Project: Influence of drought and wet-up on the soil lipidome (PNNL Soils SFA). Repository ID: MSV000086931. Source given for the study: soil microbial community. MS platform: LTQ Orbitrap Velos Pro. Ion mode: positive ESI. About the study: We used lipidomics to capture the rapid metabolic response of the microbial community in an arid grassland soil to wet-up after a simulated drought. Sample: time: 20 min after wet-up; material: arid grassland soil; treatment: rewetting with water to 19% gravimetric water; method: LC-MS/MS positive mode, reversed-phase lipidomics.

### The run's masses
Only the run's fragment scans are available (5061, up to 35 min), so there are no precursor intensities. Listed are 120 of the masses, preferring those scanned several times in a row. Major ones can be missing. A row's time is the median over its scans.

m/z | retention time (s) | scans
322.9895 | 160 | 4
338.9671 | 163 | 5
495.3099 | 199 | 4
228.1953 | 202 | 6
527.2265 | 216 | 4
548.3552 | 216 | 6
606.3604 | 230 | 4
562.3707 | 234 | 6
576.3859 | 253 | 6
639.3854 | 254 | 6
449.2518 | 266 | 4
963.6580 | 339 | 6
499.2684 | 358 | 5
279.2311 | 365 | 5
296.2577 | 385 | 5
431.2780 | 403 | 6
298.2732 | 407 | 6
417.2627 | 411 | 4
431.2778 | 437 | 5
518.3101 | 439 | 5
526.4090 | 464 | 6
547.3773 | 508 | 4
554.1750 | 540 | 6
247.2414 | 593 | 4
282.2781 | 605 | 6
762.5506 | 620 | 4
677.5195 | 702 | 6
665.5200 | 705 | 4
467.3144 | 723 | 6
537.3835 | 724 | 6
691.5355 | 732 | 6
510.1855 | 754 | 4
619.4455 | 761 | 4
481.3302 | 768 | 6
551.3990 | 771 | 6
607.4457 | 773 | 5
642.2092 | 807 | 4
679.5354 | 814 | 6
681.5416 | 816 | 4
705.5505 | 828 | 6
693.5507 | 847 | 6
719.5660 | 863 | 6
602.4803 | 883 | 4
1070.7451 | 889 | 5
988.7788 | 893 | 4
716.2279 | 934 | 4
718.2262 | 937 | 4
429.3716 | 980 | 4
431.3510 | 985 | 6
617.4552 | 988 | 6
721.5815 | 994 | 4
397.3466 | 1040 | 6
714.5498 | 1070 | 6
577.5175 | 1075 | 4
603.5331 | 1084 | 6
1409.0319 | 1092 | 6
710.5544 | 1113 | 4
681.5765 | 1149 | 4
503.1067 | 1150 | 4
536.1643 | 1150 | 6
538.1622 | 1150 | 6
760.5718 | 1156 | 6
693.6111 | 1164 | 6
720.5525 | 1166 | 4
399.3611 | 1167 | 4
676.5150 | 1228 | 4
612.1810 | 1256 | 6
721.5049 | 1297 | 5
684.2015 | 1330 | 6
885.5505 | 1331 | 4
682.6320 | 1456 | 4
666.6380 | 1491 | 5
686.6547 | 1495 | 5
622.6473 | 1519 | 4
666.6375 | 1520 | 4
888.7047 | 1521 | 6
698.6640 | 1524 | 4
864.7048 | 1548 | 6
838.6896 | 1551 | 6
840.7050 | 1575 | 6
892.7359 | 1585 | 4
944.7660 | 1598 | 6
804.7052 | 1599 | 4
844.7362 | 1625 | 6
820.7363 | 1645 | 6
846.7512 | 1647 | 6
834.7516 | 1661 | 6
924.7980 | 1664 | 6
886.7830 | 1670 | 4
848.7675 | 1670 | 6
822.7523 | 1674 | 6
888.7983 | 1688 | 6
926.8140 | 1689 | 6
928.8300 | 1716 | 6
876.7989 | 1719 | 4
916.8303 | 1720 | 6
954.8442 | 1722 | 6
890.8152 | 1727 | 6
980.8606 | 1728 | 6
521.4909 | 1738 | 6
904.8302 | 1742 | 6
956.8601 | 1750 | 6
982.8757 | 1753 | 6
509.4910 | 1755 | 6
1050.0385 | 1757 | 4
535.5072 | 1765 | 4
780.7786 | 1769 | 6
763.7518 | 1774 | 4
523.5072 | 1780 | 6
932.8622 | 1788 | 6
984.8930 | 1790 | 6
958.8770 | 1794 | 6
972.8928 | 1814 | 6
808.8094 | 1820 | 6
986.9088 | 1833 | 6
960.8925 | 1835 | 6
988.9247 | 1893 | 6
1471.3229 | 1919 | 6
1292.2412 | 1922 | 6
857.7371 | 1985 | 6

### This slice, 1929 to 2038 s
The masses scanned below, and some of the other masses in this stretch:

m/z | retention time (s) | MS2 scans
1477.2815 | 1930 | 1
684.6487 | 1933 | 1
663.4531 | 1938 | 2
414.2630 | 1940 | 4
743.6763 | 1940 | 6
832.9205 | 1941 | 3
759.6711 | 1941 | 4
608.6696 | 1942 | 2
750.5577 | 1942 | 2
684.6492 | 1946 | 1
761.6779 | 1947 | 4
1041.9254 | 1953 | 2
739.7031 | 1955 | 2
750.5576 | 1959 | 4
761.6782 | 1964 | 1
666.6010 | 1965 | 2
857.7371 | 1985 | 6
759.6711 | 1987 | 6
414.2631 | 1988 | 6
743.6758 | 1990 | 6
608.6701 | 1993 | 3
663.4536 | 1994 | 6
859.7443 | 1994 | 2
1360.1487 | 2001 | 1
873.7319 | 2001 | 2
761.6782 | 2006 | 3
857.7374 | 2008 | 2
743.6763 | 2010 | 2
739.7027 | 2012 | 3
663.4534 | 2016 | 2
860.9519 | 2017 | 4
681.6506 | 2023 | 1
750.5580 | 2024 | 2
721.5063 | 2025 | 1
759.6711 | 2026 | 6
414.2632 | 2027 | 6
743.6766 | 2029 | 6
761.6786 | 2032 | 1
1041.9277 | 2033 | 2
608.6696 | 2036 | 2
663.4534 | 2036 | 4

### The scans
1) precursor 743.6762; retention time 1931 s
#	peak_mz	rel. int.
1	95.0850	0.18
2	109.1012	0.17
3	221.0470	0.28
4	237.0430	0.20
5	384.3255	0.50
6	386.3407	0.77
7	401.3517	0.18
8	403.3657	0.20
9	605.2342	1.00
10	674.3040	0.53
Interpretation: Tentative composition C49H88N2NaO+. A better scan would help confirm this.

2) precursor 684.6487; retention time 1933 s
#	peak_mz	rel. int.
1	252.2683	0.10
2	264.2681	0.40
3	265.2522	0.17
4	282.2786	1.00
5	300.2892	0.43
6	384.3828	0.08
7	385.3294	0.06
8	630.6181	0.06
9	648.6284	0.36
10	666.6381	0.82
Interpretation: Tentatively the lipid Cer 42:0;O4 (C42H85NO5, [M+H]+). Estimated probability 0.52.
Peak assignments:
- 252.2683 C17H34N+
- 264.2681 C18H34N+
- 265.2522 C18H33O+
- 282.2786 C18H36NO+
- 300.2892 C18H38NO2+
- 384.3828 C24H50NO2+
- 385.3294 C23H45O4+
- 630.6181 C42H80NO2+
- 648.6284 C42H82NO3+
- 666.6381 C42H84NO4+

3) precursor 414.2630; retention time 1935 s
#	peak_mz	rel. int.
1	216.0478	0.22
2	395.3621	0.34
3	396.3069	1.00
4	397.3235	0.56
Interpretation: Tentative composition C25H36NO4+. A better scan would help confirm this. Much of the strong signal is not assigned to this ion.

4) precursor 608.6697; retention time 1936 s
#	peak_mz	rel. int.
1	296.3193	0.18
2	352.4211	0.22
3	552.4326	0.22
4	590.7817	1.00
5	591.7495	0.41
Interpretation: Reads as inorganic or metal-containing ion. A better scan would help confirm this. Estimated probability 0.78.

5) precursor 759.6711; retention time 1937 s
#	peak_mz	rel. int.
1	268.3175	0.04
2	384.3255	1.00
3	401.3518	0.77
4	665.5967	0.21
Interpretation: Tentative formulas, best first: C44H92N2O5P+, score 0.24.

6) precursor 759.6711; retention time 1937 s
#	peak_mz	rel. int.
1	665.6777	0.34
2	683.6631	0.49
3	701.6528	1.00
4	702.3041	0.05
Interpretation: Tentative formulas, best first: C44H92N2O5P+, score 0.09.

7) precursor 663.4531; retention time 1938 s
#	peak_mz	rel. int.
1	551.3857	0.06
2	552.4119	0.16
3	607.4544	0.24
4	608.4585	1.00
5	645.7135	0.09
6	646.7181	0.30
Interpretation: The ion is C42H64O4P+. A better scan would help confirm this. Much of the strong signal is not assigned to this ion.

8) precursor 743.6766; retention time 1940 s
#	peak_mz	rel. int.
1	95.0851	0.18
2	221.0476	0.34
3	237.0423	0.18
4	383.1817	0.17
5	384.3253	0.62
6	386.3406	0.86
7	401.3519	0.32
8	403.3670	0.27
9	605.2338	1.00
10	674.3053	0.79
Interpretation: Tentative composition C49H88N2NaO+. A better scan would help confirm this.

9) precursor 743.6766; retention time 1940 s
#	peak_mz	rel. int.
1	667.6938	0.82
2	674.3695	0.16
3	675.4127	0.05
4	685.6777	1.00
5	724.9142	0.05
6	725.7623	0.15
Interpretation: Tentative composition C49H88N2NaO+. A better scan would help confirm this. Much of the strong signal is not assigned to this ion.

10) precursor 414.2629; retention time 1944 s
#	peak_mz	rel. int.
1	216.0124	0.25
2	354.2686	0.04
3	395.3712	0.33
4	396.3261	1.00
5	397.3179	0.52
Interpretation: Tentative composition C25H36NO4+. A better scan would help confirm this. Much of the strong signal is not assigned to this ion.

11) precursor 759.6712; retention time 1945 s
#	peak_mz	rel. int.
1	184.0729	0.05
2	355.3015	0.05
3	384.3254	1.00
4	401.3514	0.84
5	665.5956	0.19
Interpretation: Tentative formulas, best first: C44H92N2O5P+, score 0.20.

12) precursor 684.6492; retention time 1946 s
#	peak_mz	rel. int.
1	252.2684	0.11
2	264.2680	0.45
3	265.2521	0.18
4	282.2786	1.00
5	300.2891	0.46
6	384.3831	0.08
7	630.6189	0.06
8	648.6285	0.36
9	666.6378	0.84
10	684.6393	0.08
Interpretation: Tentatively the lipid Cer 42:0;O4 (C42H85NO5, [M+H]+). Estimated probability 0.52.
Peak assignments:
- 252.2684 C17H34N+
- 264.2680 C18H34N+
- 265.2521 C18H33O+
- 282.2786 C18H36NO+
- 300.2891 C18H38NO2+
- 384.3831 C24H50NO2+
- 630.6189 C42H80NO2+
- 648.6285 C42H82NO3+
- 666.6378 C42H84NO4+

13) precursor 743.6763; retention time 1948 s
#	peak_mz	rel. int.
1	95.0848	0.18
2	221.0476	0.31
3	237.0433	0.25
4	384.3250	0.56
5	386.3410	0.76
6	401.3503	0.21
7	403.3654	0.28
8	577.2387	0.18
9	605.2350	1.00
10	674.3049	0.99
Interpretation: Tentative composition C49H88N2NaO+. A better scan would help confirm this.

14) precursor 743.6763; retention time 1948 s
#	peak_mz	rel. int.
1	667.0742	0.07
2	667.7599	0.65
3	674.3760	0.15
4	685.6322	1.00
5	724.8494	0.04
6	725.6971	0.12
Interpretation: Tentative composition C49H88N2NaO+. A better scan would help confirm this.

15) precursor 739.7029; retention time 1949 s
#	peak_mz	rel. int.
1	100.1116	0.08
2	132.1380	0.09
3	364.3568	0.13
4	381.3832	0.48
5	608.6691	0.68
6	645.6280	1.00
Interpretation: Tentative formulas, best first: C49H91N2O2+, score 0.50. If C49H91N2O2+: fragment formulas: 645.6280 C42H81N2O2+, 608.6691 C41H86NO+, 381.3832 C24H49N2O+, 364.3568 C24H46NO+, 132.1380 C7H18NO+, 100.1116 C6H14N+.

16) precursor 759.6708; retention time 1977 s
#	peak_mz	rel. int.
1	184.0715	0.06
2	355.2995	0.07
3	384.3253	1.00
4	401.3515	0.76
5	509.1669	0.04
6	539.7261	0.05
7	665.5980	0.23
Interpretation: Tentative formulas, best first: C44H92N2O5P+, score 0.16; C51H87N2O2+, score 0.09.

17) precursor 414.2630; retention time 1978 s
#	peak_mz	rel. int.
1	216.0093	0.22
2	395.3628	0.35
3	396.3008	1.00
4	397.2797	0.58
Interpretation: The ion is C25H36NO4+. A better scan would help confirm this. Much of the strong signal is not assigned to this ion.

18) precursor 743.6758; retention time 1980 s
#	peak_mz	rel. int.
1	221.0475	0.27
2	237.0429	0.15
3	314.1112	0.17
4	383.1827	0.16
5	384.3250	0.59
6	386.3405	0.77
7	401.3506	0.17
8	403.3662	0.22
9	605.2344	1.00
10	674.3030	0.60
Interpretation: Not annotated.

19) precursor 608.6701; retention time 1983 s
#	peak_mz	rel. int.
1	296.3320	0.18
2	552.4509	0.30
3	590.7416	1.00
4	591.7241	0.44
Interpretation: Reads as inorganic or metal-containing ion. A better scan would help confirm this. Estimated probability 0.78.

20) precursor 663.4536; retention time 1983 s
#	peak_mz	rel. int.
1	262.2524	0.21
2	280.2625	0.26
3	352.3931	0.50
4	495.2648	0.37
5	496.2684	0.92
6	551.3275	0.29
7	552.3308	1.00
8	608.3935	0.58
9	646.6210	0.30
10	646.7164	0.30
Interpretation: The ion is C42H64O4P+. Much of the strong signal is not assigned to this ion.

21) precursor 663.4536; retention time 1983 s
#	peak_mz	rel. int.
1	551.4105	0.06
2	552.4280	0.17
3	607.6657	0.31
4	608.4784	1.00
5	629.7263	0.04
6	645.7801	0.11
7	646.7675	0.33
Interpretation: The ion is C42H64O4P+. A better scan would help confirm this.

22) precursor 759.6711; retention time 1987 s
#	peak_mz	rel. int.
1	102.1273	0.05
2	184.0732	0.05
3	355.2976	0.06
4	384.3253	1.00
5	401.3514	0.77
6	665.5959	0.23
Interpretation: Tentative formulas, best first: C44H92N2O5P+, score 0.21.

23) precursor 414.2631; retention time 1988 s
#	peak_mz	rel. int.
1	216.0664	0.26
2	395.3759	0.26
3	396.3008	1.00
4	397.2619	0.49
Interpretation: The ion is C25H36NO4+. A better scan would help confirm this.

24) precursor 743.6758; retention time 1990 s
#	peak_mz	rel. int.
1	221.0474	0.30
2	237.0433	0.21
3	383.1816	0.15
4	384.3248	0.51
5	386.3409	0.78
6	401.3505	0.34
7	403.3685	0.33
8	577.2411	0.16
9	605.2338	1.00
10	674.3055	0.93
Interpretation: Tentative composition C49H88N2NaO+. A better scan would help confirm this.

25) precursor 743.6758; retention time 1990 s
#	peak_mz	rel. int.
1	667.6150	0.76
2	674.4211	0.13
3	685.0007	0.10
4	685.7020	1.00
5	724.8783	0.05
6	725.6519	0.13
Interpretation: The ion is C49H88N2NaO+. A better scan would help confirm this. Much of the strong signal is not assigned to this ion.

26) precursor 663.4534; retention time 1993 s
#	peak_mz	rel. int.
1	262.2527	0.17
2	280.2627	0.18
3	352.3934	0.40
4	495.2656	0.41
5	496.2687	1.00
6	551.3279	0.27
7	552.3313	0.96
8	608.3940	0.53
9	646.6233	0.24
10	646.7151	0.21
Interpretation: The ion is C42H64O4P+. Much of the strong signal is not assigned to this ion.

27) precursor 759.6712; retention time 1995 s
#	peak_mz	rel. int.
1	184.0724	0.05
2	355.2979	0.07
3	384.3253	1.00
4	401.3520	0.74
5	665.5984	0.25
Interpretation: Tentative formulas, best first: C44H92N2O5P+, score 0.28.

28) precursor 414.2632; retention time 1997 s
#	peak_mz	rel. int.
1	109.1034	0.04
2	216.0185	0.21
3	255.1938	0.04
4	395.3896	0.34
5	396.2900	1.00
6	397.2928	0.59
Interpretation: The ion is C25H36NO4+. A better scan would help confirm this. Much of the strong signal is not assigned to this ion.

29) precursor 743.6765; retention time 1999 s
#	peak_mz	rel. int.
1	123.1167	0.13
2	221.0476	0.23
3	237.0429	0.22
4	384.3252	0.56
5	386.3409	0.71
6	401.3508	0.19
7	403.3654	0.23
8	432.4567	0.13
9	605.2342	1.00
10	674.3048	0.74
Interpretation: Tentative composition C49H88N2NaO+. A better scan would help confirm this.

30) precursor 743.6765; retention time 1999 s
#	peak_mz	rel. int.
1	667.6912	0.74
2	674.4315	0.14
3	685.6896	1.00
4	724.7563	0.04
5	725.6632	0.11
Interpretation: Tentative composition C49H88N2NaO+. A better scan would help confirm this.

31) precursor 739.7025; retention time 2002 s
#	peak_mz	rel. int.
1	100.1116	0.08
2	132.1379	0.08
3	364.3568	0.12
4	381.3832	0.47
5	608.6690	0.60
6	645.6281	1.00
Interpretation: By mass alone: 132.1379 C7H18NO+, 100.1116 C6H14N+. Tentative formulas, best first: C49H91N2O2+, score 0.45.

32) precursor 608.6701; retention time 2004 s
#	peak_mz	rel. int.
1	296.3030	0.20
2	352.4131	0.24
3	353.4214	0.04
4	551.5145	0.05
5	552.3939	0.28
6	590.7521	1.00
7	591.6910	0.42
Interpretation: Reads as inorganic or metal-containing ion. Estimated probability 0.80.

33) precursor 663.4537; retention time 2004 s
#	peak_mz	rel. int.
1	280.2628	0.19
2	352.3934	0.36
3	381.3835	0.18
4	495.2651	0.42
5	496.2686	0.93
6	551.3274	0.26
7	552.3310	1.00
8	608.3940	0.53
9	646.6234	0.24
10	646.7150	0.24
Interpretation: The ion is C42H64O4P+.

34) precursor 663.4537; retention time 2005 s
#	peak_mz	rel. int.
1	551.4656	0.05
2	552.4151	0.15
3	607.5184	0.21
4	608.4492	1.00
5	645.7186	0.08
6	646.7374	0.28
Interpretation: The ion is C42H64O4P+. A better scan would help confirm this. Much of the strong signal is not assigned to this ion.

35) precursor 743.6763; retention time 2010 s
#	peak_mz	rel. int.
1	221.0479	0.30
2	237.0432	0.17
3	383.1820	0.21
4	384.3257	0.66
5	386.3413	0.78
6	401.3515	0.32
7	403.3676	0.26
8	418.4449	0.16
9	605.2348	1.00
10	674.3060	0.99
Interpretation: Tentative composition C49H88N2NaO+. A better scan would help confirm this.

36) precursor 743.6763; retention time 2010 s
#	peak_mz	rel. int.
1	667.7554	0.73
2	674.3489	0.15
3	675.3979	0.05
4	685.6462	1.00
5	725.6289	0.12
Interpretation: Tentative composition C49H88N2NaO+. A better scan would help confirm this. Estimated probability 0.80.
Peak assignments:
- 685.6462 C47H84NNa+•

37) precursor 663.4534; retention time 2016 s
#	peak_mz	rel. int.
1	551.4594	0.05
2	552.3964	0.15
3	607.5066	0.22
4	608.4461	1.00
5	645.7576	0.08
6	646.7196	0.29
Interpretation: The ion is C42H64O4P+. A better scan would help confirm this. Much of the strong signal is not assigned to this ion.

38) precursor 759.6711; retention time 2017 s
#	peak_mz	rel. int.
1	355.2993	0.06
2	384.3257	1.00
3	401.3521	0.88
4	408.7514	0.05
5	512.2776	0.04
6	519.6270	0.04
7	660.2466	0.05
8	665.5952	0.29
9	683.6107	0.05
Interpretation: Tentative formulas, best first: C44H92N2O5P+, score 0.25; C51H87N2O2+, score 0.16.

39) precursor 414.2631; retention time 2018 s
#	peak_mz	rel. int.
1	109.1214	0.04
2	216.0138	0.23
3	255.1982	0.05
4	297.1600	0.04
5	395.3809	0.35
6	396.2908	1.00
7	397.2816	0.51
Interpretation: The ion is C25H36NO4+. A better scan would help confirm this. Much of the strong signal is not assigned to this ion.

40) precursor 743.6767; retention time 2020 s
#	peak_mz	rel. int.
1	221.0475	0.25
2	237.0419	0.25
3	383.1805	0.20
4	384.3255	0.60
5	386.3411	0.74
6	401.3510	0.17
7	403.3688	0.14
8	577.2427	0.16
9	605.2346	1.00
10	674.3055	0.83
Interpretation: Tentative composition C49H88N2NaO+. A better scan would help confirm this.

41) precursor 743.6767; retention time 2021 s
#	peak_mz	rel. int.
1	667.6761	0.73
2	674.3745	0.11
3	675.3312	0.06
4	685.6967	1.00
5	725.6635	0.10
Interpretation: Tentative composition C49H88N2NaO+. A better scan would help confirm this. Much of the strong signal is not assigned to this ion.

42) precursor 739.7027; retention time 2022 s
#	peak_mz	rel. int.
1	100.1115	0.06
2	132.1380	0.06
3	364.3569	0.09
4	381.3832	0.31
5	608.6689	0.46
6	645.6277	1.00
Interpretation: By mass alone: 132.1380 C7H18NO+, 100.1115 C6H14N+. Tentative formulas, best first: C49H91N2O2+, score 0.41.

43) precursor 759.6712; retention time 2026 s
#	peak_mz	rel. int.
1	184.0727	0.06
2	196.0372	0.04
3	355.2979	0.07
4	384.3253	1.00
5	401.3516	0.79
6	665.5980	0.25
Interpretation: Tentative formulas, best first: C44H92N2O5P+, score 0.30.

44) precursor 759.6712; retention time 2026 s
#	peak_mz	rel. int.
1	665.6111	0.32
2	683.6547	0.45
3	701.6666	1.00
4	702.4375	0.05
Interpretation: Tentative formulas, best first: C44H92N2O5P+, score 0.17.

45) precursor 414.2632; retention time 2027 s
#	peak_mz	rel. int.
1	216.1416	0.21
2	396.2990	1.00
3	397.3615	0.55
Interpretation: The ion is C25H36NO4+. A better scan would help confirm this. Much of the strong signal is not assigned to this ion.

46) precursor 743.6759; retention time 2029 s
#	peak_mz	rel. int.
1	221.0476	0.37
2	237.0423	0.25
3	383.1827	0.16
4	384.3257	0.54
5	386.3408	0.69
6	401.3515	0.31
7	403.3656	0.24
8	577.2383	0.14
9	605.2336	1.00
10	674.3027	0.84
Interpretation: Not annotated.

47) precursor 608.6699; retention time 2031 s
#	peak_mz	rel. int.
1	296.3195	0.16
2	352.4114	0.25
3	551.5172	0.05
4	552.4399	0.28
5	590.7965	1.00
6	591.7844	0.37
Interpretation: Reads as inorganic or metal-containing ion. A better scan would help confirm this. Estimated probability 0.78.

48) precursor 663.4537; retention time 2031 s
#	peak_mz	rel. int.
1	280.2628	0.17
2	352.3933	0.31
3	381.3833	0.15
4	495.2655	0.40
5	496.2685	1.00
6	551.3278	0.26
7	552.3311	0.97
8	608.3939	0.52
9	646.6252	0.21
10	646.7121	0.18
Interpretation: The ion is C42H64O4P+. Much of the strong signal is not assigned to this ion.

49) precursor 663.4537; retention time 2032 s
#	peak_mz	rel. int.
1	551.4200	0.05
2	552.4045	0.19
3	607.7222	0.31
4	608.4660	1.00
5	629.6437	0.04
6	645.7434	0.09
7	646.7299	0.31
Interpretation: The ion is C42H64O4P+. A better scan would help confirm this. Much of the strong signal is not assigned to this ion.

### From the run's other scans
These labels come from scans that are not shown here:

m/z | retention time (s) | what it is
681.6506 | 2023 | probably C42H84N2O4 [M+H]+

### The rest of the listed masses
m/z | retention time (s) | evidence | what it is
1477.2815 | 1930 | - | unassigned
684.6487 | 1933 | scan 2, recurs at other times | tentatively Cer 42:0;O4, C42H85NO5 [M+H]+ (perhaps background, or a peak's tail)
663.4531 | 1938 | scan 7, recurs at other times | probably C42H64O4P+ (the spectrum may be mixed) (perhaps background, or a peak's tail)
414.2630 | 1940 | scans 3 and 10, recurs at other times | tentatively C25H36NO4+ (the spectrum may be mixed) (perhaps background, or a peak's tail)
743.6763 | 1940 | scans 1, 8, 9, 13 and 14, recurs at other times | tentatively C49H88N2NaO+ (perhaps background, or a peak's tail)
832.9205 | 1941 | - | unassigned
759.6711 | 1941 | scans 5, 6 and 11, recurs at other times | unassigned (perhaps background, or a peak's tail)
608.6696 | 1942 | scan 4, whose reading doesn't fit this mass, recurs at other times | unassigned (perhaps background, or a peak's tail)
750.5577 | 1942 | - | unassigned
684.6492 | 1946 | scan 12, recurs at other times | tentatively Cer 42:0;O4, C42H85NO5 [M+H]+ (perhaps background, or a peak's tail)
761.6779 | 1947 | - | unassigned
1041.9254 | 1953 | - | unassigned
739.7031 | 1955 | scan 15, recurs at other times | unassigned (perhaps background, or a peak's tail)
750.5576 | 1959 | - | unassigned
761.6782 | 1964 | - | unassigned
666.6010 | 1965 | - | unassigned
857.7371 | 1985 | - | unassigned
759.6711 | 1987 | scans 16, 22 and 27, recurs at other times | unassigned (perhaps background, or a peak's tail)
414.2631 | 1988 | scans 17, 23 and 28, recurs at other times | probably C25H36NO4+ (the spectrum may be mixed) (perhaps background, or a peak's tail)
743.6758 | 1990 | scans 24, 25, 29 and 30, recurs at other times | tentatively C49H88N2NaO+ (perhaps background, or a peak's tail)
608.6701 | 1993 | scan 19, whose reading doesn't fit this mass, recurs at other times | unassigned (perhaps background, or a peak's tail)
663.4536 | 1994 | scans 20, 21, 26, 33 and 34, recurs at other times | probably C42H64O4P+ (the spectrum may be mixed) (perhaps background, or a peak's tail)
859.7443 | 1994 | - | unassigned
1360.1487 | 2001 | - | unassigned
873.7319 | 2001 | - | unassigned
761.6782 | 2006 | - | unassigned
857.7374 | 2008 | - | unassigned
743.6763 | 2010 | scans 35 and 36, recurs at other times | tentatively C49H88N2NaO+ (perhaps background, or a peak's tail)
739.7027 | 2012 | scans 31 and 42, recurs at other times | unassigned (perhaps background, or a peak's tail)
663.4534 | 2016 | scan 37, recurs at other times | probably C42H64O4P+ (the spectrum may be mixed) (perhaps background, or a peak's tail)
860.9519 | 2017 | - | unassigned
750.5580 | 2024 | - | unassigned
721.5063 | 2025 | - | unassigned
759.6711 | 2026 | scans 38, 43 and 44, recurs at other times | unassigned (perhaps background, or a peak's tail)
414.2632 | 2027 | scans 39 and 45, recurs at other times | probably C25H36NO4+ (the spectrum may be mixed) (perhaps background, or a peak's tail)
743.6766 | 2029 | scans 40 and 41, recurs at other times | tentatively C49H88N2NaO+ (perhaps background, or a peak's tail)
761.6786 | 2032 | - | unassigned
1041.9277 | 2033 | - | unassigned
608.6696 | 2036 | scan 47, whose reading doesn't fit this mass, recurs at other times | unassigned (perhaps background, or a peak's tail)
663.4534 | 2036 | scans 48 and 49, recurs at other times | probably C42H64O4P+ (the spectrum may be mixed) (perhaps background, or a peak's tail)